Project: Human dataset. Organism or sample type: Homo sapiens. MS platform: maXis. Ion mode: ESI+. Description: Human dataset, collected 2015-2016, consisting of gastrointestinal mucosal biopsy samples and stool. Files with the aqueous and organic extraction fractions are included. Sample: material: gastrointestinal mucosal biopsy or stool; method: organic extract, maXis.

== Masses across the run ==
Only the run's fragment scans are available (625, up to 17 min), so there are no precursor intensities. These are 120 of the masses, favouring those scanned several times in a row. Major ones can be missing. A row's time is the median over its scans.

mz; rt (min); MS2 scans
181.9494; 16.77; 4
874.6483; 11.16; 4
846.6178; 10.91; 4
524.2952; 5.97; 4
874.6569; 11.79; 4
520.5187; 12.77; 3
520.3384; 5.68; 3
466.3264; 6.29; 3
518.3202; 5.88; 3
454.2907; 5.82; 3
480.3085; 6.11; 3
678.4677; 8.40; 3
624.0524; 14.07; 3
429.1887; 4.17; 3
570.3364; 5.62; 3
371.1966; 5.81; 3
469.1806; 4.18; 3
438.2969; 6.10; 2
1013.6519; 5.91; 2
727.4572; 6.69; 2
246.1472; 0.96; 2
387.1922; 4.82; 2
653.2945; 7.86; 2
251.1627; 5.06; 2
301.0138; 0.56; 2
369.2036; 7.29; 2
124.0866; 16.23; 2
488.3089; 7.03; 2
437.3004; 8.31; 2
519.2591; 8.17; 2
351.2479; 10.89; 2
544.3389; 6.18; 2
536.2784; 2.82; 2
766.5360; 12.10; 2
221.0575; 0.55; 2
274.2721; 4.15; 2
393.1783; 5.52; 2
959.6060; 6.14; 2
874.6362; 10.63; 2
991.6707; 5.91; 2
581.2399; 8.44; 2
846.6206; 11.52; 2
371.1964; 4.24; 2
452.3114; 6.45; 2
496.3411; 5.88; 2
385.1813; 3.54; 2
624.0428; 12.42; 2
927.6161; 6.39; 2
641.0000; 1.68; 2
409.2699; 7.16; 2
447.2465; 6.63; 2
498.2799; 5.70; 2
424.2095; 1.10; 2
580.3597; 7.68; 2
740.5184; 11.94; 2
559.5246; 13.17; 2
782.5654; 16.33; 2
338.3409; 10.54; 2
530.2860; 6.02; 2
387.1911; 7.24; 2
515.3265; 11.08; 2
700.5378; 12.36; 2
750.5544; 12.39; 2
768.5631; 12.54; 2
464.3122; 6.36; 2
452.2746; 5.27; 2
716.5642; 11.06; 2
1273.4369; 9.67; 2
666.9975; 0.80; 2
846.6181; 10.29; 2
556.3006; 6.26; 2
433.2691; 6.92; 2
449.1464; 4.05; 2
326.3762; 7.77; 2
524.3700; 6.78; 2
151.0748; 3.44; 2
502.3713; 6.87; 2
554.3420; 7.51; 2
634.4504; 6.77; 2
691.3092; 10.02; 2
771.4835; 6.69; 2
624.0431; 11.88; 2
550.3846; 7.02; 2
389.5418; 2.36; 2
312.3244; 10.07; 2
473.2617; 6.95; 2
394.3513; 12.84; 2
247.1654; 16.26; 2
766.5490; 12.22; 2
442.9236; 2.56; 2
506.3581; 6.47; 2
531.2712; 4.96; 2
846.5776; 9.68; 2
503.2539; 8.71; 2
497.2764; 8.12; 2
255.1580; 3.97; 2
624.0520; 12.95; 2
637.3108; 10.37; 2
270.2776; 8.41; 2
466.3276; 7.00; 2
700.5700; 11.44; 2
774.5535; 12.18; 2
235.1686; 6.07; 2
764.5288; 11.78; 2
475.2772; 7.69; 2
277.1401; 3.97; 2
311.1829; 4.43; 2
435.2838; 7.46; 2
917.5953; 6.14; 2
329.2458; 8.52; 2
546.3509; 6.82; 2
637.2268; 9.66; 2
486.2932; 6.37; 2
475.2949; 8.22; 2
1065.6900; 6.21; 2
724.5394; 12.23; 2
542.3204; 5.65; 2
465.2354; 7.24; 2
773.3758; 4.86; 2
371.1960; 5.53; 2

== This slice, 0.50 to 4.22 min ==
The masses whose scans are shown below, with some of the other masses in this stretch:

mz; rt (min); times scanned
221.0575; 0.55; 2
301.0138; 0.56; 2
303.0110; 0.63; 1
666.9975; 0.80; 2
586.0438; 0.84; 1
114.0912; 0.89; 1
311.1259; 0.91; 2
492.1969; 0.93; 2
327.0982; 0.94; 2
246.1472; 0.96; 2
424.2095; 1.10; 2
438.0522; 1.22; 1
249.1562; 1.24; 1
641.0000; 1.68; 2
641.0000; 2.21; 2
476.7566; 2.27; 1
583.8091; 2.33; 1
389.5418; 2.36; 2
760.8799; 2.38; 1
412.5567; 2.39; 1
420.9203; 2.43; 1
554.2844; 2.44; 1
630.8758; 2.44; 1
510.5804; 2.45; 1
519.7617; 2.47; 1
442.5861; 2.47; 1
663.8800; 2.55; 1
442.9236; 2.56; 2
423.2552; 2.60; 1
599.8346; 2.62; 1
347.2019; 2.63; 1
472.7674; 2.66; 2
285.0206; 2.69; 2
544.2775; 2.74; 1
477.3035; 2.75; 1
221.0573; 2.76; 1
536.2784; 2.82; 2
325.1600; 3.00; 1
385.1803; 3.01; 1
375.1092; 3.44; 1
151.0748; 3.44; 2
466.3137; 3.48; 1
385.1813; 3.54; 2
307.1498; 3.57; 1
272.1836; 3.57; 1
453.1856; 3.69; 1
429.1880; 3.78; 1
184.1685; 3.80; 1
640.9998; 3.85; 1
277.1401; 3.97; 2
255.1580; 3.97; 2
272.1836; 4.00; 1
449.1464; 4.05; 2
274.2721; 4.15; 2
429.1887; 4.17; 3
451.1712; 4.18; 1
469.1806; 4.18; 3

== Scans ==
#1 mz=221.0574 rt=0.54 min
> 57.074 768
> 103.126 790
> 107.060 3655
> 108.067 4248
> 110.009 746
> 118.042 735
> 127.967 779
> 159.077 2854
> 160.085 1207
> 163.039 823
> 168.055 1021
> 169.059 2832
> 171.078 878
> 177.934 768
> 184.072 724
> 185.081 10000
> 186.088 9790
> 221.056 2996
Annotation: Ion C10H10ClN4+, likely [M+H]+ of C10H9ClN4; structure open. This scan alone may not settle the call. Confidence 0.76.
Assigned peaks: m/z 107.060 C6H7N2+; m/z 108.067 C6H8N2+•; m/z 159.077 C9H9N3+•; m/z 185.081 C10H9N4+ (HCl lost); m/z 186.088 C10H10N4+•; m/z 221.056 precursor

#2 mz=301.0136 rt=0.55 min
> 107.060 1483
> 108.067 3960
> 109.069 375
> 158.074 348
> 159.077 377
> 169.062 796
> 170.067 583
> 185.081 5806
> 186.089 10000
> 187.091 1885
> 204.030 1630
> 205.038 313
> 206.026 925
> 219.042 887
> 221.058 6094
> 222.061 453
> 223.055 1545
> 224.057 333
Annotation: Precursor loses SO3 to 221.058. By mass alone: 107.060 C6H7N2+.

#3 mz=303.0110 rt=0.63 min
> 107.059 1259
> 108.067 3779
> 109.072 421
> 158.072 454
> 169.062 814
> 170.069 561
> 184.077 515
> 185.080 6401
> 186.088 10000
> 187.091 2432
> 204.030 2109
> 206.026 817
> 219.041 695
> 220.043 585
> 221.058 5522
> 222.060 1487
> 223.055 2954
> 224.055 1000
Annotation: Precursor loses SO3 to 223.055.

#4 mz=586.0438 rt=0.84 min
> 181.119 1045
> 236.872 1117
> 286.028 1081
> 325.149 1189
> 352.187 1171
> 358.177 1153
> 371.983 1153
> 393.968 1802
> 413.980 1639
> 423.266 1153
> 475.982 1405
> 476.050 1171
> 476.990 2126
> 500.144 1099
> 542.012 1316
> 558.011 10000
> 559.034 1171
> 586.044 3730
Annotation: Precursor loses HCN to 559.034, C2H4 to 558.011.

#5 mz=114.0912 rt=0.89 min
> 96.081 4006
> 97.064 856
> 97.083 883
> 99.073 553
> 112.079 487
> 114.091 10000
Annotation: Tentative composition C6H12NO+. This scan alone may not settle the call.

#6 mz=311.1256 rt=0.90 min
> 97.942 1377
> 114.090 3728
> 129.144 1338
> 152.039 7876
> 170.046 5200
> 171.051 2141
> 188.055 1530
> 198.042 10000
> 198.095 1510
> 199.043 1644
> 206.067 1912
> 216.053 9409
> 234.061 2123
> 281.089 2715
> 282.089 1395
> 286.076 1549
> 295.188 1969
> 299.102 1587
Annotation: Tentative composition C14H20ClN4O2+.

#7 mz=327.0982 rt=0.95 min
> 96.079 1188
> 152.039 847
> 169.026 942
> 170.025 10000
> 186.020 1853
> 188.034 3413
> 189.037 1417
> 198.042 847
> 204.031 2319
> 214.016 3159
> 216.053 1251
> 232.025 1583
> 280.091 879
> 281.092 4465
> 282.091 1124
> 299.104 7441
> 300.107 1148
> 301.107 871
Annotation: Precursor loses CO to 299.104, CH2O2 to 281.092. By mass alone: 96.079 C6H10N+.

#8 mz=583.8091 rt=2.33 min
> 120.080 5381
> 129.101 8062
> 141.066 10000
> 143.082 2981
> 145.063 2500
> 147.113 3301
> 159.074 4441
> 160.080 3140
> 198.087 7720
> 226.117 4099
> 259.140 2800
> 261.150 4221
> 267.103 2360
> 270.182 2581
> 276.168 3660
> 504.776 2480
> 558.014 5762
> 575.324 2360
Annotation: By mass alone: 120.080 C8H10N+.

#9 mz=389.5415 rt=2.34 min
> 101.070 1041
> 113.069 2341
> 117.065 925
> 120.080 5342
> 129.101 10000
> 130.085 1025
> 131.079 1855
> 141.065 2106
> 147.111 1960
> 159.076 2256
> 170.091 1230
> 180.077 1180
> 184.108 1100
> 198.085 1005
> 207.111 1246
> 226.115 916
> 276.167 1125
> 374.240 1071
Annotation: By mass alone: 159.076 C6H11N2O3+, 147.111 C6H15N2O2+, 141.065 C6H9N2O2+, 120.080 C8H10N+, 117.065 C4H9N2O2+, 101.070 C4H9N2O+.

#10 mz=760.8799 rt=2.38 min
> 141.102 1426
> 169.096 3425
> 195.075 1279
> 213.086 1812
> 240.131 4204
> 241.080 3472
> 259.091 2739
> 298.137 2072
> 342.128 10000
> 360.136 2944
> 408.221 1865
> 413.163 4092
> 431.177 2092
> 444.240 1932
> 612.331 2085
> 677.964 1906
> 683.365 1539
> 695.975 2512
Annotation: By mass alone: 141.102 C7H13N2O+.

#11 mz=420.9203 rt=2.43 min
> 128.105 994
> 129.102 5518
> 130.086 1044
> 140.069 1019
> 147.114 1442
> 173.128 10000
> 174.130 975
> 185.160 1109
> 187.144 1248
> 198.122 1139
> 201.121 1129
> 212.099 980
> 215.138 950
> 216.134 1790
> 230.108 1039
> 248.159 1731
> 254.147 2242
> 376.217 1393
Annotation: By mass alone: 130.086 C6H12NO2+, 129.102 C6H13N2O+.

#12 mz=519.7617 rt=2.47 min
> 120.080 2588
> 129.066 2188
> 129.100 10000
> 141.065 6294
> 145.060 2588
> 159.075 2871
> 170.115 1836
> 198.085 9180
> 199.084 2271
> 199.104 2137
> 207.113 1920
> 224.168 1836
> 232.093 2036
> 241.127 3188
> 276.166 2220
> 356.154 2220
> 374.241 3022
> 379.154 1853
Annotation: By mass alone: 159.075 C6H11N2O3+, 145.060 C5H9N2O3+, 141.065 C6H9N2O2+, 120.080 C8H10N+.

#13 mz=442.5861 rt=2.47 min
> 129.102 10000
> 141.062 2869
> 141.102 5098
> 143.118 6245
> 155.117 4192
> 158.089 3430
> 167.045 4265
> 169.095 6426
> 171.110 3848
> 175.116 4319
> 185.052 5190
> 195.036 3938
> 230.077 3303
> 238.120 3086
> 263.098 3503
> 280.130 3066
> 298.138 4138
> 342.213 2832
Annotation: By mass alone: 155.117 C8H15N2O+, 141.102 C7H13N2O+.

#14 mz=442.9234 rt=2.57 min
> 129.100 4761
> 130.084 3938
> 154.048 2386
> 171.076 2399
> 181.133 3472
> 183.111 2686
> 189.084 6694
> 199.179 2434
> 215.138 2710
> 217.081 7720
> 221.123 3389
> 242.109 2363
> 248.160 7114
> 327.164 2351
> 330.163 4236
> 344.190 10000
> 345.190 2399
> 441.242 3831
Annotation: Not annotated.

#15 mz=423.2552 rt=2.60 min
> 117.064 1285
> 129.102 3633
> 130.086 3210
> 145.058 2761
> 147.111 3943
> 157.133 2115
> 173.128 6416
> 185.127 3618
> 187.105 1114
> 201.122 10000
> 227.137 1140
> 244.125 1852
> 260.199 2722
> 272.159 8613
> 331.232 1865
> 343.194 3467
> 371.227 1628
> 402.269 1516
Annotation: By mass alone: 147.111 C6H15N2O2+, 130.086 C6H12NO2+, 129.102 C6H13N2O+.

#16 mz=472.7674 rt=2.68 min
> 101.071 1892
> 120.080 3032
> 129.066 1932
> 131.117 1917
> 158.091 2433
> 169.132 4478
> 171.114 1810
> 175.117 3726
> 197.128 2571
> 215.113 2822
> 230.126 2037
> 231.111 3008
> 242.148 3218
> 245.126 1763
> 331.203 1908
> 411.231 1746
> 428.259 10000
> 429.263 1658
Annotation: By mass alone: 131.117 C6H15N2O+, 120.080 C8H10N+, 101.071 C4H9N2O+.

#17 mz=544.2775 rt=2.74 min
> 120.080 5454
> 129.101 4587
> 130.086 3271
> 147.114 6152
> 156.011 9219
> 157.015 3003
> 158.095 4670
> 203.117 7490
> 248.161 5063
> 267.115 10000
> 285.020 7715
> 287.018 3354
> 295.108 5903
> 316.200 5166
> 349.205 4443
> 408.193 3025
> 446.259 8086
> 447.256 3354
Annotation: By mass alone: 130.086 C6H12NO2+, 120.080 C8H10N+.

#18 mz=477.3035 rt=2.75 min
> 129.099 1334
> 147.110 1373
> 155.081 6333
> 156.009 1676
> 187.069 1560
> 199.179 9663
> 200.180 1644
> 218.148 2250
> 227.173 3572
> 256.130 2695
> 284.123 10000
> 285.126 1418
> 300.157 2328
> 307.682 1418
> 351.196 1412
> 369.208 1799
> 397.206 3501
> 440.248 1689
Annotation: No annotation.

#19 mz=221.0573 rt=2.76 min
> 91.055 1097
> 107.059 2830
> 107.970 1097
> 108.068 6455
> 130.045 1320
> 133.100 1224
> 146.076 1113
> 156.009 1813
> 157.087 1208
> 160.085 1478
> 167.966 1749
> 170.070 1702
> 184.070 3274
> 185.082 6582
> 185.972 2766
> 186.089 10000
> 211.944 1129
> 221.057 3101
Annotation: By mass alone: 107.059 C6H7N2+.

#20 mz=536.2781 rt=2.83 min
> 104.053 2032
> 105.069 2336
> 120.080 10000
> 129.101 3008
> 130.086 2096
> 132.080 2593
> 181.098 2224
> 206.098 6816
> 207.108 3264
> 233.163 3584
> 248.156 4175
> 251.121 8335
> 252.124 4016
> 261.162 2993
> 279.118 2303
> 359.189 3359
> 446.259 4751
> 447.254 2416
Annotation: By mass alone: 132.080 C9H10N+, 130.086 C6H12NO2+, 120.080 C8H10N+, 105.069 C8H9+.

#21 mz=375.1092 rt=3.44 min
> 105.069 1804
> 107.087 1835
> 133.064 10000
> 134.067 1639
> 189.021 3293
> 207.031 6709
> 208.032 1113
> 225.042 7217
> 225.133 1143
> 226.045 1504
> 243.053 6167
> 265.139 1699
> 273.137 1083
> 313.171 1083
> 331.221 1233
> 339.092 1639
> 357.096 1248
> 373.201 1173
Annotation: Tentative composition C19H20ClN2O4+. Confidence 0.54.
Assigned peaks: m/z 105.069 C8H9+; m/z 133.064 C9H9O+; m/z 189.021 C10H6ClN2+; m/z 207.031 C10H8ClN2O+; m/z 225.042 C10H10ClN2O2+; m/z 273.137 C19H17N2+

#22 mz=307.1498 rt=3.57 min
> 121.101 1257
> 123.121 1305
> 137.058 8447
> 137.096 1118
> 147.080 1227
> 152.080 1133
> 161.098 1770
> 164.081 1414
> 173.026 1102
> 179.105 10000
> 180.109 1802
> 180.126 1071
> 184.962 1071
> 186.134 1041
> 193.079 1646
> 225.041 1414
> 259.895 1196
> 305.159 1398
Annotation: By mass alone: 152.080 C7H10N3O+, 137.096 C9H13O+, 121.101 C9H13+.

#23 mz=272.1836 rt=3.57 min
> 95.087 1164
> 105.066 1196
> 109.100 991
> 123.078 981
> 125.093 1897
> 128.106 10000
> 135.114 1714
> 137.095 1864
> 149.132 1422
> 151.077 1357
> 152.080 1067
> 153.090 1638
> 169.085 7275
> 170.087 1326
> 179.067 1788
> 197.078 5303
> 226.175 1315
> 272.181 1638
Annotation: By mass alone: 149.132 C11H17+.

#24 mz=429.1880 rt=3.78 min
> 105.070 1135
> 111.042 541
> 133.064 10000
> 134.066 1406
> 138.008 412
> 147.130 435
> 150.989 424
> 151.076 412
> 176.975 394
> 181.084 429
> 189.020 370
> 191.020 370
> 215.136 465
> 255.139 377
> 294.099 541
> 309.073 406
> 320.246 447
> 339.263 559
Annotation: Tentative composition C24H29O7+. This scan alone may not settle the call. Confidence 0.90.
Assigned peaks: m/z 105.070 C8H9+; m/z 133.064 C9H9O+; m/z 151.076 C9H11O2+; m/z 181.084 C10H13O3+

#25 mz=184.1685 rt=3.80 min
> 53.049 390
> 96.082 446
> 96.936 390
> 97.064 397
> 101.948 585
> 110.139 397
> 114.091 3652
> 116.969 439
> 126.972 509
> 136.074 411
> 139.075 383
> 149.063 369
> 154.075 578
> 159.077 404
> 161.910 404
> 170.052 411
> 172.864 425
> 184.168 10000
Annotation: Tentative composition C11H22NO+.

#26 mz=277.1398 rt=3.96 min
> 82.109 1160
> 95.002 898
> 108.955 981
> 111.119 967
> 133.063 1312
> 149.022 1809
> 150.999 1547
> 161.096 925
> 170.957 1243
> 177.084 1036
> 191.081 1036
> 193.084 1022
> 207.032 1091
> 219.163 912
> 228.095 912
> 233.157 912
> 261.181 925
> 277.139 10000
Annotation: Tentative composition C14H22NaO4+.

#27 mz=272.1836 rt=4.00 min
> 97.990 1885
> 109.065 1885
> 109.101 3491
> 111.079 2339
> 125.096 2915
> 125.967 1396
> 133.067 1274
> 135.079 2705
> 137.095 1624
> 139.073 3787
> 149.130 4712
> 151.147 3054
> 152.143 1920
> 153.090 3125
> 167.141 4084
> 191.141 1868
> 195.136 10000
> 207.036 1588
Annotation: Tentative composition C14H26NO4+. Some main peaks are unassigned, so the spectrum may be mixed.

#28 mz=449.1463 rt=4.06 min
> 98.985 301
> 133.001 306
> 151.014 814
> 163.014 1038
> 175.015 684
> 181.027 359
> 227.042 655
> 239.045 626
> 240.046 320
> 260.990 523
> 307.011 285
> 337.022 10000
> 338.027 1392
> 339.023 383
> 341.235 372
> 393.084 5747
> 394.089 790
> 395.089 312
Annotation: Precursor loses C4H8 to 393.084. Tentative formulas, best first: C21H26N2O7P+ 0.36.

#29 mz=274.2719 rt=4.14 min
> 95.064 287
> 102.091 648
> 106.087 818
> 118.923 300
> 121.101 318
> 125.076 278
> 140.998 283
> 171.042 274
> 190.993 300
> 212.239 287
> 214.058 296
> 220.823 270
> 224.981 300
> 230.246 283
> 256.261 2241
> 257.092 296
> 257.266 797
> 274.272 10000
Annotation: Tentative composition C16H36NO2+.

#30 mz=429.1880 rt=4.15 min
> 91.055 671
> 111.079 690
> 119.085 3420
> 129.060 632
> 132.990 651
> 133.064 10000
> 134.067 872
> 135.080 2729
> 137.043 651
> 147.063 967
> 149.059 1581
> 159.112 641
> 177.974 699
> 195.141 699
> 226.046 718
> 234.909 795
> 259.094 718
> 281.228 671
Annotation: Tentative composition C24H29O7+. Confidence 0.78.
Assigned peaks: m/z 111.079 C7H11O+; m/z 119.085 C9H11+; m/z 133.064 C9H9O+; m/z 135.080 C9H11O+; m/z 137.043 C4H9O5+; m/z 149.059 C9H9O2+; m/z 259.094 C15H15O4+

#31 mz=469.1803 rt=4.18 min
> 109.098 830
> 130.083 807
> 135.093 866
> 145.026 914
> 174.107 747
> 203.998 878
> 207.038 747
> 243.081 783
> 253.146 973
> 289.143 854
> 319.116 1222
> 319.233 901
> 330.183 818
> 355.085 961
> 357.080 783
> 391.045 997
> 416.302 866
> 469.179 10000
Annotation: Tentative composition C24H30NaO8+. This scan alone may not settle the call.

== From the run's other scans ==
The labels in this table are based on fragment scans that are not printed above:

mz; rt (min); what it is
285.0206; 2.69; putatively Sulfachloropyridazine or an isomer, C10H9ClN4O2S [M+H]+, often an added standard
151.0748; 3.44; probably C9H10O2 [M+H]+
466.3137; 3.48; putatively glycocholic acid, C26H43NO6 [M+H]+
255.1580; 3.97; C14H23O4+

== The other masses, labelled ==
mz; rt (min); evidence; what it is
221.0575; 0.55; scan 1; probably C10H9ClN4 [M+H]+
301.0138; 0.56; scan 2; unlabelled
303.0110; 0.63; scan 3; unlabelled
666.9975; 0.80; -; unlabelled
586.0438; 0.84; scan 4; unlabelled
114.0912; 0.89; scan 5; tentatively C6H12NO+
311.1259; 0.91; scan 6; tentatively C14H20ClN4O2+
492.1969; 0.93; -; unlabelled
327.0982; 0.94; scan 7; unlabelled
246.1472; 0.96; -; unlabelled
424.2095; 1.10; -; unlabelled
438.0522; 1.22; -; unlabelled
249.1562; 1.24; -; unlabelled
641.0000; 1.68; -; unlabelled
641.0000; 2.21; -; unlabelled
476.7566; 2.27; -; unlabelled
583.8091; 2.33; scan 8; unlabelled
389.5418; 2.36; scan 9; unlabelled
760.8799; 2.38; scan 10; unlabelled
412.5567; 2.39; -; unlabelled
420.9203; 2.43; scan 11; unlabelled
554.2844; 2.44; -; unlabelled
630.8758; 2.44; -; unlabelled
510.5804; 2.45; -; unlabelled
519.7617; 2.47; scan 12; unlabelled
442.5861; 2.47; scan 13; unlabelled
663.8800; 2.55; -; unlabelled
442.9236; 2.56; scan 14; unlabelled
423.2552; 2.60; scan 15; unlabelled
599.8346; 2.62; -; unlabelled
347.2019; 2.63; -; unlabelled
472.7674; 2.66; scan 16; unlabelled
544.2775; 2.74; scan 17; unlabelled
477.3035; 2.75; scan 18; unlabelled
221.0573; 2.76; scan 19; unlabelled
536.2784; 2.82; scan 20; unlabelled
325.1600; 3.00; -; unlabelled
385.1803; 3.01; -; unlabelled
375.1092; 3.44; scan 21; tentatively C19H20ClN2O4+
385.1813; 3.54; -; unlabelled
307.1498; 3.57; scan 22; unlabelled
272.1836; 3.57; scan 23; unlabelled
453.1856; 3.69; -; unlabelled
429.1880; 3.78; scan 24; tentatively C24H29O7+
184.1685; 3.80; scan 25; tentatively C11H22NO+
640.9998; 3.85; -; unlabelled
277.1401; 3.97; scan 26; tentatively C14H22NaO4+
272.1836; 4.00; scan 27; tentatively C14H26NO4+ (the spectrum may be mixed)
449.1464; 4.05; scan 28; unlabelled
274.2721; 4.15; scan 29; tentatively C16H36NO2+
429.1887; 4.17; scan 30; tentatively C24H29O7+
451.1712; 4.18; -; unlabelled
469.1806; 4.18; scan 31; tentatively C24H30NaO8+